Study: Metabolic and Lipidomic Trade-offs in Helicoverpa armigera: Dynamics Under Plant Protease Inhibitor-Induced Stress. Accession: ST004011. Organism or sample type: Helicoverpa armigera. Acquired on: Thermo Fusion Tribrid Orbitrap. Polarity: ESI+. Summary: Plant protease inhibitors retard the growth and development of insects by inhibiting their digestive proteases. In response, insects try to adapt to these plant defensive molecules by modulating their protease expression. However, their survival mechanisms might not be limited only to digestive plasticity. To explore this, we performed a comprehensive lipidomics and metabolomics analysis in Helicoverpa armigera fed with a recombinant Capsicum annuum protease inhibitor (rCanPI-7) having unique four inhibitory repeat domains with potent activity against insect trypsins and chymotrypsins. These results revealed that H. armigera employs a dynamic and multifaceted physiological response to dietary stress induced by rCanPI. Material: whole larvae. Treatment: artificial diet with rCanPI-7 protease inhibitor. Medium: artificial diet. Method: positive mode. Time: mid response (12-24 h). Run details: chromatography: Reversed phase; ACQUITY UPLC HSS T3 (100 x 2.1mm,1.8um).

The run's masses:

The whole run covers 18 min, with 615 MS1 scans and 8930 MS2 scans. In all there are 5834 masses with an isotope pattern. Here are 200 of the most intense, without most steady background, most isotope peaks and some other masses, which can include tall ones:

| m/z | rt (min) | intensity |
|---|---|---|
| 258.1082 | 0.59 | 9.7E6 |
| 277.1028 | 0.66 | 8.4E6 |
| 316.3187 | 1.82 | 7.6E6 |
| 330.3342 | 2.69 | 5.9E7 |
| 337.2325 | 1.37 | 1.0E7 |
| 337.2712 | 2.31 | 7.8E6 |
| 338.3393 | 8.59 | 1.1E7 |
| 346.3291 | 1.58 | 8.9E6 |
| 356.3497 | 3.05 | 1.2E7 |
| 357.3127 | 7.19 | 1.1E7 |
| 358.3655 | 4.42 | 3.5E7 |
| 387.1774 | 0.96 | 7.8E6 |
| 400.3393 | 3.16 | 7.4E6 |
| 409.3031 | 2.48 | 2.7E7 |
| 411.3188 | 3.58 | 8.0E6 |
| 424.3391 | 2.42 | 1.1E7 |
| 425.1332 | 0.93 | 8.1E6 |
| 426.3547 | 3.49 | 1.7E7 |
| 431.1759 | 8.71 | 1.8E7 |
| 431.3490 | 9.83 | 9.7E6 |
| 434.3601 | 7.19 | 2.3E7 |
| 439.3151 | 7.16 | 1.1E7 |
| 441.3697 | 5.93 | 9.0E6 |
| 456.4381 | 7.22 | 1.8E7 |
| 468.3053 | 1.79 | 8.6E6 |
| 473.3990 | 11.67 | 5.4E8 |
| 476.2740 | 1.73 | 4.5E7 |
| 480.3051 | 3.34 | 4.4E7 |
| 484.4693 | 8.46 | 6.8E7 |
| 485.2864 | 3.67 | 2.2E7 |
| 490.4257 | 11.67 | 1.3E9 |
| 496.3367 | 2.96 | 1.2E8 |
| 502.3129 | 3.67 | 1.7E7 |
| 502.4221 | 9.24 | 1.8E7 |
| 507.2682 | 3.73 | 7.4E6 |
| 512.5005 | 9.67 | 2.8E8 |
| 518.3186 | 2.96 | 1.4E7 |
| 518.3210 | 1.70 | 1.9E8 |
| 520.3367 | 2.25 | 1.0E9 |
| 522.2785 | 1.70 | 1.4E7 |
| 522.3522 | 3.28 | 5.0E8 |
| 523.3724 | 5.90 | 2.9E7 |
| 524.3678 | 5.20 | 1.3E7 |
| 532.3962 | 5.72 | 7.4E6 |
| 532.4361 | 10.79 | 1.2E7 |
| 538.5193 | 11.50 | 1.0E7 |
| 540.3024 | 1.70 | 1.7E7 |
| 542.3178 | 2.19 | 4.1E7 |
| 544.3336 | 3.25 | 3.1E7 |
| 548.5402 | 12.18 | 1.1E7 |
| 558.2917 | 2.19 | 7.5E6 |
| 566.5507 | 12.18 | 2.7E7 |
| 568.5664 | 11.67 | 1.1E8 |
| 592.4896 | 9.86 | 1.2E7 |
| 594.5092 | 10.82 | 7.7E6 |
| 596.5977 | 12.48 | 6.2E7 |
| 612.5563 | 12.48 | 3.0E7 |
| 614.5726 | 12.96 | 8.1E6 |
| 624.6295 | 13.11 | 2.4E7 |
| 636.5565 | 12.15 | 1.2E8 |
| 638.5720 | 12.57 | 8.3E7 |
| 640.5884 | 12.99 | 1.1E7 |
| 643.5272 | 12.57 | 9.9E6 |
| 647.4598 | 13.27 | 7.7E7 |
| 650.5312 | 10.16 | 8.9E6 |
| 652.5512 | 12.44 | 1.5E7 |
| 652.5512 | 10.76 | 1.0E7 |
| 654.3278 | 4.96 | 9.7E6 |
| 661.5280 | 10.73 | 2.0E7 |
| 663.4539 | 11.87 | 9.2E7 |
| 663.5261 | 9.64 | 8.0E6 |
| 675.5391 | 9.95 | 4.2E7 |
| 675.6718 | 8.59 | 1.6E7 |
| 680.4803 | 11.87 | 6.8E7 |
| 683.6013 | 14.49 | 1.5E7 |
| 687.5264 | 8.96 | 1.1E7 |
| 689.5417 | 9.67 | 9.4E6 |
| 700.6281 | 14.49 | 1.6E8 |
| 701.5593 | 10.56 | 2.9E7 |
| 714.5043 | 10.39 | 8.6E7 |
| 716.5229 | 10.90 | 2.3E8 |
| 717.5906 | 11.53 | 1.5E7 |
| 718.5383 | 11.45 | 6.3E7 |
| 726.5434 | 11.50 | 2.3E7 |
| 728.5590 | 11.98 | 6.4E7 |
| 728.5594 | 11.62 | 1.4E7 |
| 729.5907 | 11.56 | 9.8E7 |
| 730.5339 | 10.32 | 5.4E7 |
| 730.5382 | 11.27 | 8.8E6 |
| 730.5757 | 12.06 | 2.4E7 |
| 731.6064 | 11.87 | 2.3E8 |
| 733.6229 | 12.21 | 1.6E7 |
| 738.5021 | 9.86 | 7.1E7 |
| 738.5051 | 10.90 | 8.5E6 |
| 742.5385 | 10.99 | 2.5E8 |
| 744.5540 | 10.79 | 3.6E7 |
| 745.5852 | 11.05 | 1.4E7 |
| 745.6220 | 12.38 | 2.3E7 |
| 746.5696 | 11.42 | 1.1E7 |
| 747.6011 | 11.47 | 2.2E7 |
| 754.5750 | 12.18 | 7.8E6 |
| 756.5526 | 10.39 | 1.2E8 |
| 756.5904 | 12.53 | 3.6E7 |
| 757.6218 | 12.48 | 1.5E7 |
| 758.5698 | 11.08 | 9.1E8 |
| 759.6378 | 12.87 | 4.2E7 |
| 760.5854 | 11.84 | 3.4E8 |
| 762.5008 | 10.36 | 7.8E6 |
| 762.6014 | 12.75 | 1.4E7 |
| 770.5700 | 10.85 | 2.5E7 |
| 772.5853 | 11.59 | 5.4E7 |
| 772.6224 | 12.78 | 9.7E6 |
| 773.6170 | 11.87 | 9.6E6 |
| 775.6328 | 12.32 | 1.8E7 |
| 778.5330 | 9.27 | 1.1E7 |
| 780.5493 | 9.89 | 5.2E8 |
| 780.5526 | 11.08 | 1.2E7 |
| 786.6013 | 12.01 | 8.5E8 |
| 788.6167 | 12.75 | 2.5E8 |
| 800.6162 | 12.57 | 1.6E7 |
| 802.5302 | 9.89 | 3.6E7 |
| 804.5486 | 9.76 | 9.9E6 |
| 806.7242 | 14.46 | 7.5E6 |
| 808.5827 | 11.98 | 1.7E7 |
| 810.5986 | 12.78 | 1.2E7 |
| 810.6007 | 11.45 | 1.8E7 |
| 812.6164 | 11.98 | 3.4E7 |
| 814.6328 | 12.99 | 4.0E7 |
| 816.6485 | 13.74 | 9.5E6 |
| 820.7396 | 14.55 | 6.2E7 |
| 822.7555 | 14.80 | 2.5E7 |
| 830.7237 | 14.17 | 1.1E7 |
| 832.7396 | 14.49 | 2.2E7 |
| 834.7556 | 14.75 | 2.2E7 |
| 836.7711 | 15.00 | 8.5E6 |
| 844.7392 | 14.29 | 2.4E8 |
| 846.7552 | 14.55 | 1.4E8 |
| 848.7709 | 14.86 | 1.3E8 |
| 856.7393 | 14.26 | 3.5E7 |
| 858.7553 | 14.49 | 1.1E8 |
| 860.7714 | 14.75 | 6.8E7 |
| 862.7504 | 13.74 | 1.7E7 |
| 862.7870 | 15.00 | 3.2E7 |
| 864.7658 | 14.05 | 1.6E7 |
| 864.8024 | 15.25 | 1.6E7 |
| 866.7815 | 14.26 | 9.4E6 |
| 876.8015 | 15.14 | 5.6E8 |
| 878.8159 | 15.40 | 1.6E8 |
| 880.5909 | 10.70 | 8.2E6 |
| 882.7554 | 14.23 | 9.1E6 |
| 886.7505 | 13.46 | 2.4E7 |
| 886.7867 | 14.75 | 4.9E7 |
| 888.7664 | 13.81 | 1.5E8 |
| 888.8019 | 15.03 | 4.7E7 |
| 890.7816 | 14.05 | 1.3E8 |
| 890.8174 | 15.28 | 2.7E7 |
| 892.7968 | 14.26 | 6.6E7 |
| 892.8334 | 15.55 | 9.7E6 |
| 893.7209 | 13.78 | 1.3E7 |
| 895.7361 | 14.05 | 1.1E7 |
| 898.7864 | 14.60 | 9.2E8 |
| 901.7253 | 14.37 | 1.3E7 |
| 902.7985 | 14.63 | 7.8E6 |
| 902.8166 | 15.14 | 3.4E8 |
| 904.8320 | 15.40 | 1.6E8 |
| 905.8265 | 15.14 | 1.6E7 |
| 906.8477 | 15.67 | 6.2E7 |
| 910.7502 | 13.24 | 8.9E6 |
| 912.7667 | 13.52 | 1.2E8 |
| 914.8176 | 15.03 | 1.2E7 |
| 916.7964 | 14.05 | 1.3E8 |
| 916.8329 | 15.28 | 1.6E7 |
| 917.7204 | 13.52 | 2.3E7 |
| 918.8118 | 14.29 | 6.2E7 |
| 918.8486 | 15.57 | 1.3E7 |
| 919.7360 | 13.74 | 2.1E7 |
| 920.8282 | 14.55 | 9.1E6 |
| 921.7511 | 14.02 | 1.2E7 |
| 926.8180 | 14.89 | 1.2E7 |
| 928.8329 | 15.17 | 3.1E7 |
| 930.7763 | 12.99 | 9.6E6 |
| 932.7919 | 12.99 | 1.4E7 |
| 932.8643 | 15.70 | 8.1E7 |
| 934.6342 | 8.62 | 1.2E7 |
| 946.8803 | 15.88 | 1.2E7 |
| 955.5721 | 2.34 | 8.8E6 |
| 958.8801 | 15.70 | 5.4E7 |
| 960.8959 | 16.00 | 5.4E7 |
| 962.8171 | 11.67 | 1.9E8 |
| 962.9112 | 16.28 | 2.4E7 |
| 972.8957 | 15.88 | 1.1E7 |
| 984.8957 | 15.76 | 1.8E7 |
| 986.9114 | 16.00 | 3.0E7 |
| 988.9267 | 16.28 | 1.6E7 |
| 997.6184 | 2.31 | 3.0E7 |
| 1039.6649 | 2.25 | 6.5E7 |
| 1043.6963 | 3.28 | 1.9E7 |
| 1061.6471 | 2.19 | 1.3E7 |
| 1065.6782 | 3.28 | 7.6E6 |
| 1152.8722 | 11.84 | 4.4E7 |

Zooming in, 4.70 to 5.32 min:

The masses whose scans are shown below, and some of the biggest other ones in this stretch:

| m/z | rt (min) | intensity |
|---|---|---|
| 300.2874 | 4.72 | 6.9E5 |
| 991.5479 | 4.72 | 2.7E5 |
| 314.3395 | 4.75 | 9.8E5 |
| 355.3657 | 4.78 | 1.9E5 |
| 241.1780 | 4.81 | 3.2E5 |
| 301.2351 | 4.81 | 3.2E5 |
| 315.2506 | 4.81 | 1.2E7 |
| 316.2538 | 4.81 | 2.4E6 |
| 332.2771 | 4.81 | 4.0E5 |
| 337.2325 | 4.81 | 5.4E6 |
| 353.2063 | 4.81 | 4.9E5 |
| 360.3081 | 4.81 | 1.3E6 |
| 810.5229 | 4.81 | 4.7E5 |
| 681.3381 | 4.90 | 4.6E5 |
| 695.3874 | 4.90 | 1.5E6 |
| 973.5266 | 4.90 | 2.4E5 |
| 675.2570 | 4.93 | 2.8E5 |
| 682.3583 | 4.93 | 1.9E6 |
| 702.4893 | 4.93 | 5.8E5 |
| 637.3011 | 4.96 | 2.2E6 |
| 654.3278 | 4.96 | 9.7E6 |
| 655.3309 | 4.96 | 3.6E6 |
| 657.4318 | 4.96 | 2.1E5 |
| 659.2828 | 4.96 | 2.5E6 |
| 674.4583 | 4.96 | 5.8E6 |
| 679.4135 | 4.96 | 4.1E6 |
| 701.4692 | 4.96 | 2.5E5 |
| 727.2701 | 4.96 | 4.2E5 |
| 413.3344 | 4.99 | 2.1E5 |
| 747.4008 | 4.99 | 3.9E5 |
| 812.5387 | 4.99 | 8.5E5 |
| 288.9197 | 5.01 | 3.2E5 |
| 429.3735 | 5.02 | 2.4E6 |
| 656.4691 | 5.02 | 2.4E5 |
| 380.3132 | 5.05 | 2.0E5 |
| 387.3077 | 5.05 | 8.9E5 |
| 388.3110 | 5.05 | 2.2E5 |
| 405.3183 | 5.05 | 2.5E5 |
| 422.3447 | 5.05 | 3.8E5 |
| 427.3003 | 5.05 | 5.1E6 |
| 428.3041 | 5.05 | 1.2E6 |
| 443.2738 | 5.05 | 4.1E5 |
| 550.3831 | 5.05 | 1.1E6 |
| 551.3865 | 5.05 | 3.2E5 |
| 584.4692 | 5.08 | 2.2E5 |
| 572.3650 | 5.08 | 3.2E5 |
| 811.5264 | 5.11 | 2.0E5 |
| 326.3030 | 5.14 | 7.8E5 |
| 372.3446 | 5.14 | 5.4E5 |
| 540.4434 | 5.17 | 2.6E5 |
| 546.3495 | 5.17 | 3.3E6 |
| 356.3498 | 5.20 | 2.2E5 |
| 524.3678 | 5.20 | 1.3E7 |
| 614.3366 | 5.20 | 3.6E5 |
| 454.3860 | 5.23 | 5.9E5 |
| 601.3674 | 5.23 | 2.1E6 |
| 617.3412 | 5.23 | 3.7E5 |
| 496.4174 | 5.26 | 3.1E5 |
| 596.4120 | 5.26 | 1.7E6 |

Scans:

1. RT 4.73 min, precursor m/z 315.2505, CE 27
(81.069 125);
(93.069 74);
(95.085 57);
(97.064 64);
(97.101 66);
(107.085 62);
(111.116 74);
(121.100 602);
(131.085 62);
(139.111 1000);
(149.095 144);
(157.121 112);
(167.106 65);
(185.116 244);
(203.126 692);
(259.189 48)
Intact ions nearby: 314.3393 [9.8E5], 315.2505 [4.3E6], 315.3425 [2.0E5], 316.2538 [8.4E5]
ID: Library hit: Dibutyl sebacate; C18H34O4; [M+H]+; CCCCOC(=O)CCCCCCCCC(=O)OCCCC.
Assigned peaks:
81.069 = C6H9+
93.069 = C7H9+
95.085 = C7H11+
97.064 = C6H9O+
97.101 = C7H13+
107.085 = C8H11+
111.116 = C8H15+
121.100 = C9H13+
131.085 = C10H11+
139.111 = C9H15O+
149.095 = C10H13O+
157.121 = C9H17O2+
167.106 = C10H15O2+
185.116 = C10H17O3+
203.126 = C10H19O4+
259.189 = C14H27O4+

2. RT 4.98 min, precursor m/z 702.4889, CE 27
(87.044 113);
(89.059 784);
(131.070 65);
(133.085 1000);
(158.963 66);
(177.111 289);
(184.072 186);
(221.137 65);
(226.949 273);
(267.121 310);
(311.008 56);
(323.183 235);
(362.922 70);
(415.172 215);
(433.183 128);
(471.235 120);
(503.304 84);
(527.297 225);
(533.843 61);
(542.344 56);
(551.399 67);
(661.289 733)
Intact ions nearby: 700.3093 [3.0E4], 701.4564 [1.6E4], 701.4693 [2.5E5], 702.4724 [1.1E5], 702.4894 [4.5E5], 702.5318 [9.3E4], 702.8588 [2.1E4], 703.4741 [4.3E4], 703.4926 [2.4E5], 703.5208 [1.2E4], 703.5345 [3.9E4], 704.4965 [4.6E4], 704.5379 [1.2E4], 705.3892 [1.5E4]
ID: Low-mass fragments fit 89.059 C4H9O2+, 87.044 C4H7O2+.

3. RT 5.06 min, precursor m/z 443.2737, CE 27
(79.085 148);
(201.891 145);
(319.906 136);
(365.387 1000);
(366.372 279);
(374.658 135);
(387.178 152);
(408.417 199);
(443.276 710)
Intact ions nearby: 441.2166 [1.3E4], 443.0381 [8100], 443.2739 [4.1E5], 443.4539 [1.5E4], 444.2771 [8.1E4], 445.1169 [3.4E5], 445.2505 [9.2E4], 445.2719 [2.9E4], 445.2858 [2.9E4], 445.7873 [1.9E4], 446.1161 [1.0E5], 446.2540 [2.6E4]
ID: Ion formula probably C22H44KO6+. This ion alone may not settle the call. Much of the strong signal is not assigned to this ion.

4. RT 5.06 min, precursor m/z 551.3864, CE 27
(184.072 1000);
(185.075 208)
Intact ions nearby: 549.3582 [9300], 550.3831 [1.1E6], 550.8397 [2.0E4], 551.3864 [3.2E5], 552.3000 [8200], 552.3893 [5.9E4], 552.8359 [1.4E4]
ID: Ion formula C28H57NO7P+; adduct and structure open. What was isolated is the M+1 isotope of that ion. (p = 0.96)

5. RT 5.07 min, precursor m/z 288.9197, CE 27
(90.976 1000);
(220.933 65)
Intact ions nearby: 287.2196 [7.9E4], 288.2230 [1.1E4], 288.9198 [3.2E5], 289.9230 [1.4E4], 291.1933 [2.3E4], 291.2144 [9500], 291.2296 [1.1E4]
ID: Reads as inorganic or metal-containing ion. (p = 0.65)

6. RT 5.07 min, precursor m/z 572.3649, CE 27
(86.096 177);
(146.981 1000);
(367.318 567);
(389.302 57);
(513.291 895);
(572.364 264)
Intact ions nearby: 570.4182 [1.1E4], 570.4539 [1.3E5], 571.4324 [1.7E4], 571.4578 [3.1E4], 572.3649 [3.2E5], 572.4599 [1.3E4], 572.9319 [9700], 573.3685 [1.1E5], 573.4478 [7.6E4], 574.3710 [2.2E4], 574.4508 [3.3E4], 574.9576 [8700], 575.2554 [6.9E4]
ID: C28H56NNaO7P+; most likely C28H56NO7P as [M+Na]+. No structure assigned. (p = 0.89).
Assigned peaks:
86.096 = C5H12N+
146.981 = C2H5NaO4P+
513.291 = C25H47NaO7P+
572.364 = C28H56NNaO7P+ (precursor)

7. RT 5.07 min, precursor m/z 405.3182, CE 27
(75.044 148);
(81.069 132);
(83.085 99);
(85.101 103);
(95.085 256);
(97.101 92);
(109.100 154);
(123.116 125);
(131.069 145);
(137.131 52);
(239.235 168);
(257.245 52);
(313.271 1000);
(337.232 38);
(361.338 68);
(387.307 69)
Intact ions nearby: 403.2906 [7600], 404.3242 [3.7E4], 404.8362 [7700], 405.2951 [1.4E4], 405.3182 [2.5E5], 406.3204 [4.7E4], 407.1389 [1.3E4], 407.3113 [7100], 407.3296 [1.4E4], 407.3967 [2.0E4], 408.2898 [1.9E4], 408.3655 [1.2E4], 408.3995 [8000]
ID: Elutes with scan 3, and together they fit one molecule, C22H44O6, as [M+K]+ there and [M+H]+ here. [M+H]+ of C22H44O6; a weak lead is [3-(2,3-dihydroxypropoxy)-2-hydroxypropyl] hexadecanoate, CCCCCCCCCCCCCCCC(=O)OCC(O)COCC(O)CO or something close to it. (p = 0.51).
Assigned peaks:
75.044 = C3H7O2+
81.069 = C6H9+
83.085 = C6H11+
85.101 = C6H13+
95.085 = C7H11+
97.101 = C7H13+
109.100 = C8H13+
123.116 = C9H15+
131.069 = C6H11O3+
137.131 = C10H17+
239.235 = C16H31O+
257.245 = C16H33O2+
313.271 = C19H37O3+
387.307 = C22H43O5+
Structure candidates for C22H44O6 [M+H]+, most likely first:
[3-(2,3-dihydroxypropoxy)-2-hydroxypropyl] hexadecanoate, CCCCCCCCCCCCCCCC(=O)OCC(O)COCC(O)CO 29%
CCCCCCCCCCCCCCCC(=O)OC(CO)COCC(O)CO (in silico) 3%
something else 68%

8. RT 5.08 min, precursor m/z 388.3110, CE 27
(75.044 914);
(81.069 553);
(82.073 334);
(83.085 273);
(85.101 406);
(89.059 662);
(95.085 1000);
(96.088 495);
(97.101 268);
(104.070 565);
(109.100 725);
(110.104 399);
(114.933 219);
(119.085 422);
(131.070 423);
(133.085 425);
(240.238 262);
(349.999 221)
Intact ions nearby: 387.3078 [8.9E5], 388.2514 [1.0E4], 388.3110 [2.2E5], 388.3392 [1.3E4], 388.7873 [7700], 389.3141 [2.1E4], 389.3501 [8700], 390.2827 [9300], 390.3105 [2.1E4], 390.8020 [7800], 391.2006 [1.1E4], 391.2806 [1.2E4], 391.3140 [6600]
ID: Ion formula probably C22H43O5+. What was isolated is the M+1 isotope of that ion. (p = 0.80)

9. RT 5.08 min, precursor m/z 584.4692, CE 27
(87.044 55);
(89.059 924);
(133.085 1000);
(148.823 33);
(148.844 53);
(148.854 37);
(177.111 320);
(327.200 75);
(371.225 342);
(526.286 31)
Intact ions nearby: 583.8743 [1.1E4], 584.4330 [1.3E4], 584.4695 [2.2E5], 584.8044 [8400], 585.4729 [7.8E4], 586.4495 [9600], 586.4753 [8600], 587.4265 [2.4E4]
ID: [M+NH4]+ of C30H62O9; a weak lead is CCCCCCCCCCCCCCOCCOCCOCCOCCOCCOCCOCCOCCO or something close to it. (p = 0.59).
Assigned peaks:
87.044 = C4H7O2+
89.059 = C4H9O2+
133.085 = C6H13O3+
177.111 = C8H17O4+
327.200 = C14H31O8+
371.225 = C16H35O9+

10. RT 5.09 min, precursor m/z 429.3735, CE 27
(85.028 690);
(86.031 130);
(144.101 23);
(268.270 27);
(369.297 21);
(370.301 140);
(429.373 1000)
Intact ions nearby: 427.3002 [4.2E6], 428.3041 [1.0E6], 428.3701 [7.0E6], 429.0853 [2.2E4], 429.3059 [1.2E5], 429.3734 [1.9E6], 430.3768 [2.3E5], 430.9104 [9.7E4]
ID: Precursor loses C3H9N to 370.301. Low-mass fragments fit 85.028 C4H5O2+. Ranked ion formulas (unconfirmed): C29H49O2+ 0.25.

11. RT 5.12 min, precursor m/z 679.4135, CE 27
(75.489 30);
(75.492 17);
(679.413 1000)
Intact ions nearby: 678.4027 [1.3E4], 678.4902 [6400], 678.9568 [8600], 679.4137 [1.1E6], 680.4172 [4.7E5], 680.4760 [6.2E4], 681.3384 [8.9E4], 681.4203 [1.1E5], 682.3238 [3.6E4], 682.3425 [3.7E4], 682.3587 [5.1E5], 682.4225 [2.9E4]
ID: Ion formula C39H60NaO8+; adduct and structure open. This ion alone may not settle the call.

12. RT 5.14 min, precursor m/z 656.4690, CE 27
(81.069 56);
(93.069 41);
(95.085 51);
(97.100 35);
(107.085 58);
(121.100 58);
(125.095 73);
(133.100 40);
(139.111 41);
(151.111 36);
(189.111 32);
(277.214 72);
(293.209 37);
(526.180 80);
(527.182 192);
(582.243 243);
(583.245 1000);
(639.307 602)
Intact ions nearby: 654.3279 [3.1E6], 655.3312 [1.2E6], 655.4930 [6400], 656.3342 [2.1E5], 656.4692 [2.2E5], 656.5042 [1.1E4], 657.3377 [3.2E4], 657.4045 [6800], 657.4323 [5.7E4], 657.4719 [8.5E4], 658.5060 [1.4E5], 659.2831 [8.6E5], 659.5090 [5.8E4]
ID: Low-mass fragments fit 121.100 C9H13+, 95.085 C7H11+, 81.069 C6H9+. The spectrum may be mixed.

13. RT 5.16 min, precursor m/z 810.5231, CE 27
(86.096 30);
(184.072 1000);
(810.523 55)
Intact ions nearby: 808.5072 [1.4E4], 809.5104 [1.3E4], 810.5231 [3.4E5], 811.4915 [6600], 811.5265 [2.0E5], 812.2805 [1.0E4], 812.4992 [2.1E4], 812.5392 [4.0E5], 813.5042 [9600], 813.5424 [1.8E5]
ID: C44H77NO10P+; most likely C44H76NO10P as [M+H]+. No structure assigned. (p = 0.89).
Assigned peaks:
184.072 = C5H15NO4P+
810.523 = C44H77NO10P+ (precursor)
Structure candidates, most likely first:
CCCCCCCCCCCCCCCC(=O)OCC(COP(=O)([O-])OCC[N+](C)(C)C)OC(=O)CCCC=CCC1C=CC(=O)C1=CC1OC1CCCCC as [M+H]+ 4%
CCCCCC=CC=CC(=O)CCCCCCCC(=O)OC(COC(=O)CCCCCCCCc1oc(CCC)c(C)c1C)COP(=O)(O)OCC[N+](C)(C)C as [M+H]+ 3%
CCC=CCC(O)C=CC=CCCCCCCCC(=O)OC(COC(=O)CCCCCCCCc1oc(CCC)c(C)c1C)COP(=O)(O)OCC[N+](C)(C)C as [M+H]+ 3%
CCC=CCC(O)C=CC=CCCCCCCCC(=O)OCC(COP(=O)(O)OCC[N+](C)(C)C)OC(=O)CCCCCCCCc1oc(CCC)c(C)c1C as [M+H]+ 3%
something else 87%

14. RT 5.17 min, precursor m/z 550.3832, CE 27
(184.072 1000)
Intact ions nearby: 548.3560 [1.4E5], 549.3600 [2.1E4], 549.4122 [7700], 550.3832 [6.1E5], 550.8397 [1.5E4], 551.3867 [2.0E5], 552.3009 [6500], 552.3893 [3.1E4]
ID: Appears at about the same time as scan 6, and the two masses fit one molecule, C28H56NO7P, as [M+Na]+ there and [M+H]+ here. Lipid LPC 20:1 (C28H56NO7P, [M+H]+); chains and positions are not fixed. (p = 0.98).
Assigned peaks:
184.072 = C5H15NO4P+

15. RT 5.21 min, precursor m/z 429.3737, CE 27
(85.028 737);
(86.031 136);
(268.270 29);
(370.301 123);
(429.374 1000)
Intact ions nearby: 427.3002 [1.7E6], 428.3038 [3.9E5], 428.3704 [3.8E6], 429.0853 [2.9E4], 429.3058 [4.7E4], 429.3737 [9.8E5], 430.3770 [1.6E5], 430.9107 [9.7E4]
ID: Ion formula probably C29H49O2+. This spectrum alone may not be enough to confirm it. (p = 0.73).
Assigned peaks:
85.028 = C4H5O2+
429.374 = C29H49O2+ (precursor)
Structure candidates, most likely first:
Cc1c(C)c2c(c(C)c1O)CCC(C)(C=CCC(C)CCCC(C)CCCC(C)C)O2 as [M+H]+ 10%
Cc1c(C)c2c(c(C)c1O)CCC(C)(CCCC(C)CCCC(C)CCCC(C)(C)O)O2 as [M+H-H2O]+ 4%
something else 86%

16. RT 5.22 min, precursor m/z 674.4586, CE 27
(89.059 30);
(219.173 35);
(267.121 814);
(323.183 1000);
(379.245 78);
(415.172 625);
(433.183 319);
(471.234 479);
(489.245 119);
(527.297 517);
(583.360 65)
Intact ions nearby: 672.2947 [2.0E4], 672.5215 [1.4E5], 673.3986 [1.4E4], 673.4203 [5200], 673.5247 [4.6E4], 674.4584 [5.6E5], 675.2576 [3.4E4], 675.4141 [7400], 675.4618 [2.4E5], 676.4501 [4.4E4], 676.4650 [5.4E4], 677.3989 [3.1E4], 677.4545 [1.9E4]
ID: Appears at about the same time as scan 11, and together they fit one molecule, C39H60O8, as [M+Na]+ there and [M+NH4]+ here. Likely CC(C)(C)c1cc(CCC(=O)OCC(CO)(CO)COC(=O)CCc2cc(C(C)(C)C)c(O)c(C(C)(C)C)c2)cc(C(C)(C)C)c1O (C39H60O8, [M+NH4]+). (p = 0.76). Class: Benzene and substituted derivatives.
Assigned peaks:
267.121 = C14H19O5+
323.183 = C18H27O5+
379.245 = C22H35O5+
433.183 = C23H29O8+
489.245 = C27H37O8+
Structure candidates for C39H60O8 [M+NH4]+, most likely first:
CC(C)(C)c1cc(CCC(=O)OCC(CO)(CO)COC(=O)CCc2cc(C(C)(C)C)c(O)c(C(C)(C)C)c2)cc(C(C)(C)C)c1O 76%
something else 24%

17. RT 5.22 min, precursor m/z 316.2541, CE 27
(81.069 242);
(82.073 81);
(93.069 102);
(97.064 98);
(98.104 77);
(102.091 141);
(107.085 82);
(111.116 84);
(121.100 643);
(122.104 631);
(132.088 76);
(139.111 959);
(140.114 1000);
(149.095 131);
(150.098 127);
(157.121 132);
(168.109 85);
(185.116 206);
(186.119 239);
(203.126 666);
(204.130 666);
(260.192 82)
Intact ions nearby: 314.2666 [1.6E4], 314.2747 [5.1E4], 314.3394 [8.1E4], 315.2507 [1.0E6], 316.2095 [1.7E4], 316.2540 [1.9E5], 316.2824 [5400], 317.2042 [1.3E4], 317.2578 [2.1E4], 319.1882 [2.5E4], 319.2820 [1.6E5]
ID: Ion formula probably C18H35O4+. What was isolated is the M+1 isotope of that ion. (p = 0.77)

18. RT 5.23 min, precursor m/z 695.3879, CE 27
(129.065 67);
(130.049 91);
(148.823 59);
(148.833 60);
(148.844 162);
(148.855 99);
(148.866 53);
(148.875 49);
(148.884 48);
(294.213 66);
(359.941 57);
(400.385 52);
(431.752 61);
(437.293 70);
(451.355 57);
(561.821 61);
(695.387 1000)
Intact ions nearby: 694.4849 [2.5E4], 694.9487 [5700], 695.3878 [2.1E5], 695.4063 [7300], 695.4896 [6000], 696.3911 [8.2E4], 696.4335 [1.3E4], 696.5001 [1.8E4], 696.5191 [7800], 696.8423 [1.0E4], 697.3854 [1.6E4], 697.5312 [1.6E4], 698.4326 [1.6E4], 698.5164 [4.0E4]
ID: Comes out with scan 16, and the two masses fit one molecule, C39H60O8, as [M+NH4]+ there and [M+K]+ here. The ion is then C39H60KO8+.

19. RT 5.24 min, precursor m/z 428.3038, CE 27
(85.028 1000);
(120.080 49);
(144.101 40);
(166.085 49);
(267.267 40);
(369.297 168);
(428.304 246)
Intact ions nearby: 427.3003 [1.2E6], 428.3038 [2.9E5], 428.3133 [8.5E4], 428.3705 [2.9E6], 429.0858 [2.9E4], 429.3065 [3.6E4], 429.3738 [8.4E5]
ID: Low-mass fragments fit 85.028 C4H5O2+. Ranked ion formulas (unconfirmed): C23H42NO6+ 0.18. The spectrum may be mixed.

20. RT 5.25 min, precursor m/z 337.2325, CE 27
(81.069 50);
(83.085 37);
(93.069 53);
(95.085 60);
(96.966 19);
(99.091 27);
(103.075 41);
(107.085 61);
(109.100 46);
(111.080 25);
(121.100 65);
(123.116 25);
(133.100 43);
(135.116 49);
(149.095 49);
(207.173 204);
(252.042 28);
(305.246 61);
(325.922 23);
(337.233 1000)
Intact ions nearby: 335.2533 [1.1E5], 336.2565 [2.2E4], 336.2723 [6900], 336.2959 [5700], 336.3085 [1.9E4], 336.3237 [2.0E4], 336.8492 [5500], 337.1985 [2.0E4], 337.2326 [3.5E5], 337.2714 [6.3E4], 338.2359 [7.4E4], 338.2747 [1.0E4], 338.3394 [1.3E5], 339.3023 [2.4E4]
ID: This mass peaks at the same time as that of scan 1, and together they fit one molecule, C18H34O4, as [M+H]+ there and [M+Na]+ here. Likely Dibutyl sebacate, CCCCOC(=O)CCCCCCCCC(=O)OCCCC (C18H34O4, [M+Na]+). This ion alone may not settle the call. (p = 0.78).
Assigned peaks:
81.069 = C6H9+
83.085 = C6H11+
93.069 = C7H9+
95.085 = C7H11+
103.075 = C5H11O2+
107.085 = C8H11+
109.100 = C8H13+
111.080 = C7H11O+
121.100 = C9H13+
123.116 = C9H15+
133.100 = C10H13+
135.116 = C10H15+
149.095 = C10H13O+
207.173 = C14H23O+
337.233 = C18H34NaO4+ (precursor)

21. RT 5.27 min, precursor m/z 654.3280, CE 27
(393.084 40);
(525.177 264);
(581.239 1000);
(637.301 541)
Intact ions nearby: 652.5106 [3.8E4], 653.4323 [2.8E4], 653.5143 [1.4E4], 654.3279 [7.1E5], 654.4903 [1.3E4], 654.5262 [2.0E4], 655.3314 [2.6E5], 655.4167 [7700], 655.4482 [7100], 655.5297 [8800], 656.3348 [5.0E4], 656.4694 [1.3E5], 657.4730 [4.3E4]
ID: Ion formula probably C33H54NO8P2+. (p = 0.58).
Assigned peaks:
393.084 = C15H23O8P2+
525.177 = C25H35O8P2+
581.239 = C29H43O8P2+
637.301 = C33H51O8P2+
Structure candidates for C33H50O8P2 [M+NH4]+, most likely first:
CC(C)(C)c1ccc(OP2(=O)OCC3(CO2)COP(=O)(Oc2ccc(C(C)(C)C)cc2C(C)(C)C)OC3)c(C(C)(C)C)c1 33%
something else 67%

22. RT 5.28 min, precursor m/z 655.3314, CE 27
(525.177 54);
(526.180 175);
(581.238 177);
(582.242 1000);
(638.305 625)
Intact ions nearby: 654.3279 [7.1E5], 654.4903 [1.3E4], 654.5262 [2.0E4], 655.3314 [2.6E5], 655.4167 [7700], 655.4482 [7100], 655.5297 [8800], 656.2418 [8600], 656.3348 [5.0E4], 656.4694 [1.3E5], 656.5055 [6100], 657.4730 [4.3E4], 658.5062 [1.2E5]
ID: Precursor loses NH3 to 638.305. Ranked ion formulas (unconfirmed): C37H46F3N2O5+ 0.13; C37H48N2NaO7+ 0.12; C35H45F2N4O6+ 0.10.

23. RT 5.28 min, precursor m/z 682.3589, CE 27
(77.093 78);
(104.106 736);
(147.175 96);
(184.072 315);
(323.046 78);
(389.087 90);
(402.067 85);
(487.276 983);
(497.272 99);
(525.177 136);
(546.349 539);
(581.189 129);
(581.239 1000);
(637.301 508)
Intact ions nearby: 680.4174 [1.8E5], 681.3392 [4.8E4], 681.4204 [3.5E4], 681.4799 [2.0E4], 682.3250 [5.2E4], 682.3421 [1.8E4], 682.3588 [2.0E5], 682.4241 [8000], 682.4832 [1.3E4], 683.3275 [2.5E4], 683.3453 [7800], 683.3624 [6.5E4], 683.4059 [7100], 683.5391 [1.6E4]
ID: Precursor loses C2H7N to 637.301. Low-mass fragments fit 104.106 C5H14NO+. Ranked ion formulas (unconfirmed): C38H52NO10+ 0.16.

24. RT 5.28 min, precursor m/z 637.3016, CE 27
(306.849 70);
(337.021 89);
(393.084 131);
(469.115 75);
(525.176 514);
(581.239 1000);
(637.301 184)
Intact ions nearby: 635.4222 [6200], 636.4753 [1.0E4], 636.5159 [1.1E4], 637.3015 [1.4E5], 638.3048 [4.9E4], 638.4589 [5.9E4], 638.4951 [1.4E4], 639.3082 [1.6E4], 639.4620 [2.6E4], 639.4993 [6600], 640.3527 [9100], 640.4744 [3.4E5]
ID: Appears at about the same time as scan 21, and the two masses fit one molecule, C33H50O8P2, as [M+NH4]+ there and [M+H]+ here. Going by this scan only: Precursor loses C4H8 to 581.239. Ranked ion formulas (unconfirmed): C29H49O15+ 0.14. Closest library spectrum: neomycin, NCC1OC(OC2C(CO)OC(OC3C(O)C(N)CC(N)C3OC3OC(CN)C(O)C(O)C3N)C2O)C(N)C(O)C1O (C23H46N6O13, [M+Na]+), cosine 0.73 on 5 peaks; too weak to name it.

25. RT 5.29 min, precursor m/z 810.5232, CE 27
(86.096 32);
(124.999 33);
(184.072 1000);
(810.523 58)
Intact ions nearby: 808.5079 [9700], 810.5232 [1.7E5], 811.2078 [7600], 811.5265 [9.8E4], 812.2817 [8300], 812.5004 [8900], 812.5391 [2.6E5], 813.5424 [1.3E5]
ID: C44H77NO10P+; most likely C44H76NO10P as [M+H]+. No structure assigned. (p = 0.89).
Assigned peaks:
184.072 = C5H15NO4P+
810.523 = C44H77NO10P+ (precursor)
Structure candidates, most likely first:
CCCCCCCCCCCCCCCC(=O)OCC(COP(=O)([O-])OCC[N+](C)(C)C)OC(=O)CCCC=CCC1C=CC(=O)C1=CC1OC1CCCCC as [M+H]+ 4%
CCCCCC=CC=CC(=O)CCCCCCCC(=O)OC(COC(=O)CCCCCCCCc1oc(CCC)c(C)c1C)COP(=O)(O)OCC[N+](C)(C)C as [M+H]+ 3%
CCC=CCC(O)C=CC=CCCCCCCCC(=O)OC(COC(=O)CCCCCCCCc1oc(CCC)c(C)c1C)COP(=O)(O)OCC[N+](C)(C)C as [M+H]+ 3%
CCC=CCC(O)C=CC=CCCCCCCCC(=O)OCC(COP(=O)(O)OCC[N+](C)(C)C)OC(=O)CCCCCCCCc1oc(CCC)c(C)c1C as [M+H]+ 3%
something else 87%

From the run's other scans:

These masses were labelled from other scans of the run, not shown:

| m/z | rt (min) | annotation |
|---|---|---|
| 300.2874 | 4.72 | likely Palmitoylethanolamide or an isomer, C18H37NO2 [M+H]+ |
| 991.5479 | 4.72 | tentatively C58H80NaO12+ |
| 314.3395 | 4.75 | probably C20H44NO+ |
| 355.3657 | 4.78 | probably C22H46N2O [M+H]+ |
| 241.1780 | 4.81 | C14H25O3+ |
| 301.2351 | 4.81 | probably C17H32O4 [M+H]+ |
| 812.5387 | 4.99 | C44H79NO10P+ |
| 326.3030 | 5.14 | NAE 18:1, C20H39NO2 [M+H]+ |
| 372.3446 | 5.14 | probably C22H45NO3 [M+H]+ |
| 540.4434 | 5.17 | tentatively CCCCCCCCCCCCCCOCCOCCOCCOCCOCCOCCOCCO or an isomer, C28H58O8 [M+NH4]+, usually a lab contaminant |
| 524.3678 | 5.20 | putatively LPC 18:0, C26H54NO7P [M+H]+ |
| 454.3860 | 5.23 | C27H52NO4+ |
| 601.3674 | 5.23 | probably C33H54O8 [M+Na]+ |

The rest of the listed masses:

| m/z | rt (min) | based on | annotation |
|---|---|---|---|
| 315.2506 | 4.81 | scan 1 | putatively Dibutyl sebacate, C18H34O4 [M+H]+, usually a lab contaminant |
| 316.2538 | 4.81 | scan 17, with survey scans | probably an isotope peak of 315.2506 |
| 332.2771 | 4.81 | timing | probably [M+NH4]+ of the molecule that gives 315.2506 (putatively Dibutyl sebacate), usually a lab contaminant |
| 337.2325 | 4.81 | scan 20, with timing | probably [M+Na]+ of the molecule that gives 315.2506 (putatively Dibutyl sebacate), usually a lab contaminant |
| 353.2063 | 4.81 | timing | probably [M+K]+ of the molecule that gives 315.2506 (putatively Dibutyl sebacate), usually a lab contaminant |
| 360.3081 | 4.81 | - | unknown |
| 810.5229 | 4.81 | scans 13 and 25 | probably C44H76NO10P [M+H]+ |
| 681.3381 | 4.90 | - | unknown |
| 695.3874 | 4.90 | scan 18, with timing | probably [M+K]+ of the molecule that gives 674.4583 (C39H60O8), usually a lab contaminant |
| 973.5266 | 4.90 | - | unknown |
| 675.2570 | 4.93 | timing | probably [M+K]+ of the molecule that gives 654.3278 (tentatively C33H50O8P2) |
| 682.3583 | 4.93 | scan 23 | unknown |
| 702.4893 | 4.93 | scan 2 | unknown |
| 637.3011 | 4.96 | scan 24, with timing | probably [M+H]+ of the molecule that gives 654.3278 (tentatively C33H50O8P2) |
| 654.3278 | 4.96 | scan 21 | tentatively C33H54NO8P2+, which with 637.3011, 659.2828 and 675.2570 fits [M+NH4]+ of C33H50O8P2 |
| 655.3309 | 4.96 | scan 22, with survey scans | probably an isotope peak of 654.3278 |
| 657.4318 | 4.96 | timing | probably [M+H]+ of the molecule that gives 674.4583 (C39H60O8), usually a lab contaminant |
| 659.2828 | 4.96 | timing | probably [M+Na]+ of the molecule that gives 654.3278 (tentatively C33H50O8P2) |
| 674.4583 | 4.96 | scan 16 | likely CC(C)(C)c1cc(CCC(=O)OCC(CO)(CO)COC(=O)CCc2cc(C(C)(C)C)c(O)c(C(C)(C)C)c2)cc(C(C)(C)C)c1O, C39H60O8 [M+NH4]+, usually a lab contaminant |
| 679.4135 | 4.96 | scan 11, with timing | probably [M+Na]+ of the molecule that gives 674.4583 (C39H60O8), usually a lab contaminant |
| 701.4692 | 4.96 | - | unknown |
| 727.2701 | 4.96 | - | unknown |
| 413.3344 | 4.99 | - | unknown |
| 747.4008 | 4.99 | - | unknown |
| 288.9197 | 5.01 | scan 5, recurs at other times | probably an inorganic or metal-containing ion (perhaps background, or a peak's tail) |
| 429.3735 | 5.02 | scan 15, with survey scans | probably an isotope peak of 428.3703, and not the ion that its scan alone suggests |
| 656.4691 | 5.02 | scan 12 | unknown |
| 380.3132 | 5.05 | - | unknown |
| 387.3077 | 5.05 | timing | probably [M+H-H2O]+ of the molecule that gives 405.3183 (C22H44O6), usually a lab contaminant |
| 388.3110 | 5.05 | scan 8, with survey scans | probably an isotope peak of 387.3077 |
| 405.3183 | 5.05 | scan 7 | tentatively [3-(2,3-dihydroxypropoxy)-2-hydroxypropyl] hexadecanoate or an isomer, C22H44O6 [M+H]+, usually a lab contaminant |
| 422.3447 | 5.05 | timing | probably [M+NH4]+ of the molecule that gives 405.3183 (C22H44O6), usually a lab contaminant |
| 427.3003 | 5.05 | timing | probably [M+Na]+ of the molecule that gives 405.3183 (C22H44O6), usually a lab contaminant |
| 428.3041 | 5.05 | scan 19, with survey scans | probably an isotope peak of 427.3003 |
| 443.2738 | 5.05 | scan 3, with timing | probably [M+K]+ of the molecule that gives 405.3183 (C22H44O6), usually a lab contaminant |
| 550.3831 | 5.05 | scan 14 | LPC 20:1, C28H56NO7P [M+H]+ |
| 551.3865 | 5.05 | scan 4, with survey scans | probably an isotope peak of 550.3831 |
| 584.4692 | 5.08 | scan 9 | tentatively CCCCCCCCCCCCCCOCCOCCOCCOCCOCCOCCOCCOCCO or an isomer, C30H62O9 [M+NH4]+, usually a lab contaminant |
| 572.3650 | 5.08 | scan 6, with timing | probably [M+Na]+ of the molecule that gives 550.3831 (LPC 20:1) |
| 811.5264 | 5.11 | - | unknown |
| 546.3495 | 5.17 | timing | probably [M+Na]+ of the molecule that gives 524.3678 (putatively LPC 18:0) |
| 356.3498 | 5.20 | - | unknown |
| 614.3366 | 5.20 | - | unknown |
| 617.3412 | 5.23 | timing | probably [M+K]+ of the molecule that gives 601.3674 (C33H54O8) |
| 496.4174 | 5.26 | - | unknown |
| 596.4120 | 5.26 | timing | probably [M+NH4]+ of the molecule that gives 601.3674 (C33H54O8) |

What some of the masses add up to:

- At 4.81 min, 4 masses probably come from one molecule, putatively Dibutyl sebacate (C18H34O4), usually a lab contaminant: 315.2506 [M+H]+, 337.2325 [M+Na]+, 332.2771 [M+NH4]+ and 353.2063 [M+K]+.
- At 4.96 min, 4 masses probably come from one molecule, likely CC(C)(C)c1cc(CCC(=O)OCC(CO)(CO)COC(=O)CCc2cc(C(C)(C)C)c(O)c(C(C)(C)C)c2)cc(C(C)(C)C)c1O (C39H60O8), usually a lab contaminant: 674.4583 [M+NH4]+, 657.4318 [M+H]+, 679.4135 [M+Na]+ and 695.3874 [M+K]+.
- At 4.96 min, 4 masses probably come from one molecule, C33H50O8P2: 654.3278 [M+NH4]+, 637.3011 [M+H]+, 659.2828 [M+Na]+ and 675.2570 [M+K]+.
- At 5.05 min, 2 masses probably come from one molecule, LPC 20:1 (C28H56NO7P): 550.3831 [M+H]+ and 572.3650 [M+Na]+.
- At 5.05 min, 5 masses probably come from one molecule, tentatively [3-(2,3-dihydroxypropoxy)-2-hydroxypropyl] hexadecanoate or an isomer (C22H44O6), usually a lab contaminant: 405.3183 [M+H]+, 427.3003 [M+Na]+, 422.3447 [M+NH4]+, 443.2738 [M+K]+ and 387.3077 [M+H-H2O]+.
- At 5.20 min, 2 masses probably come from one molecule, putatively LPC 18:0 (C26H54NO7P): 524.3678 [M+H]+ and 546.3495 [M+Na]+.
- At 5.23 min, 3 masses probably come from one molecule, C33H54O8: 601.3674 [M+Na]+, 596.4120 [M+NH4]+ and 617.3412 [M+K]+.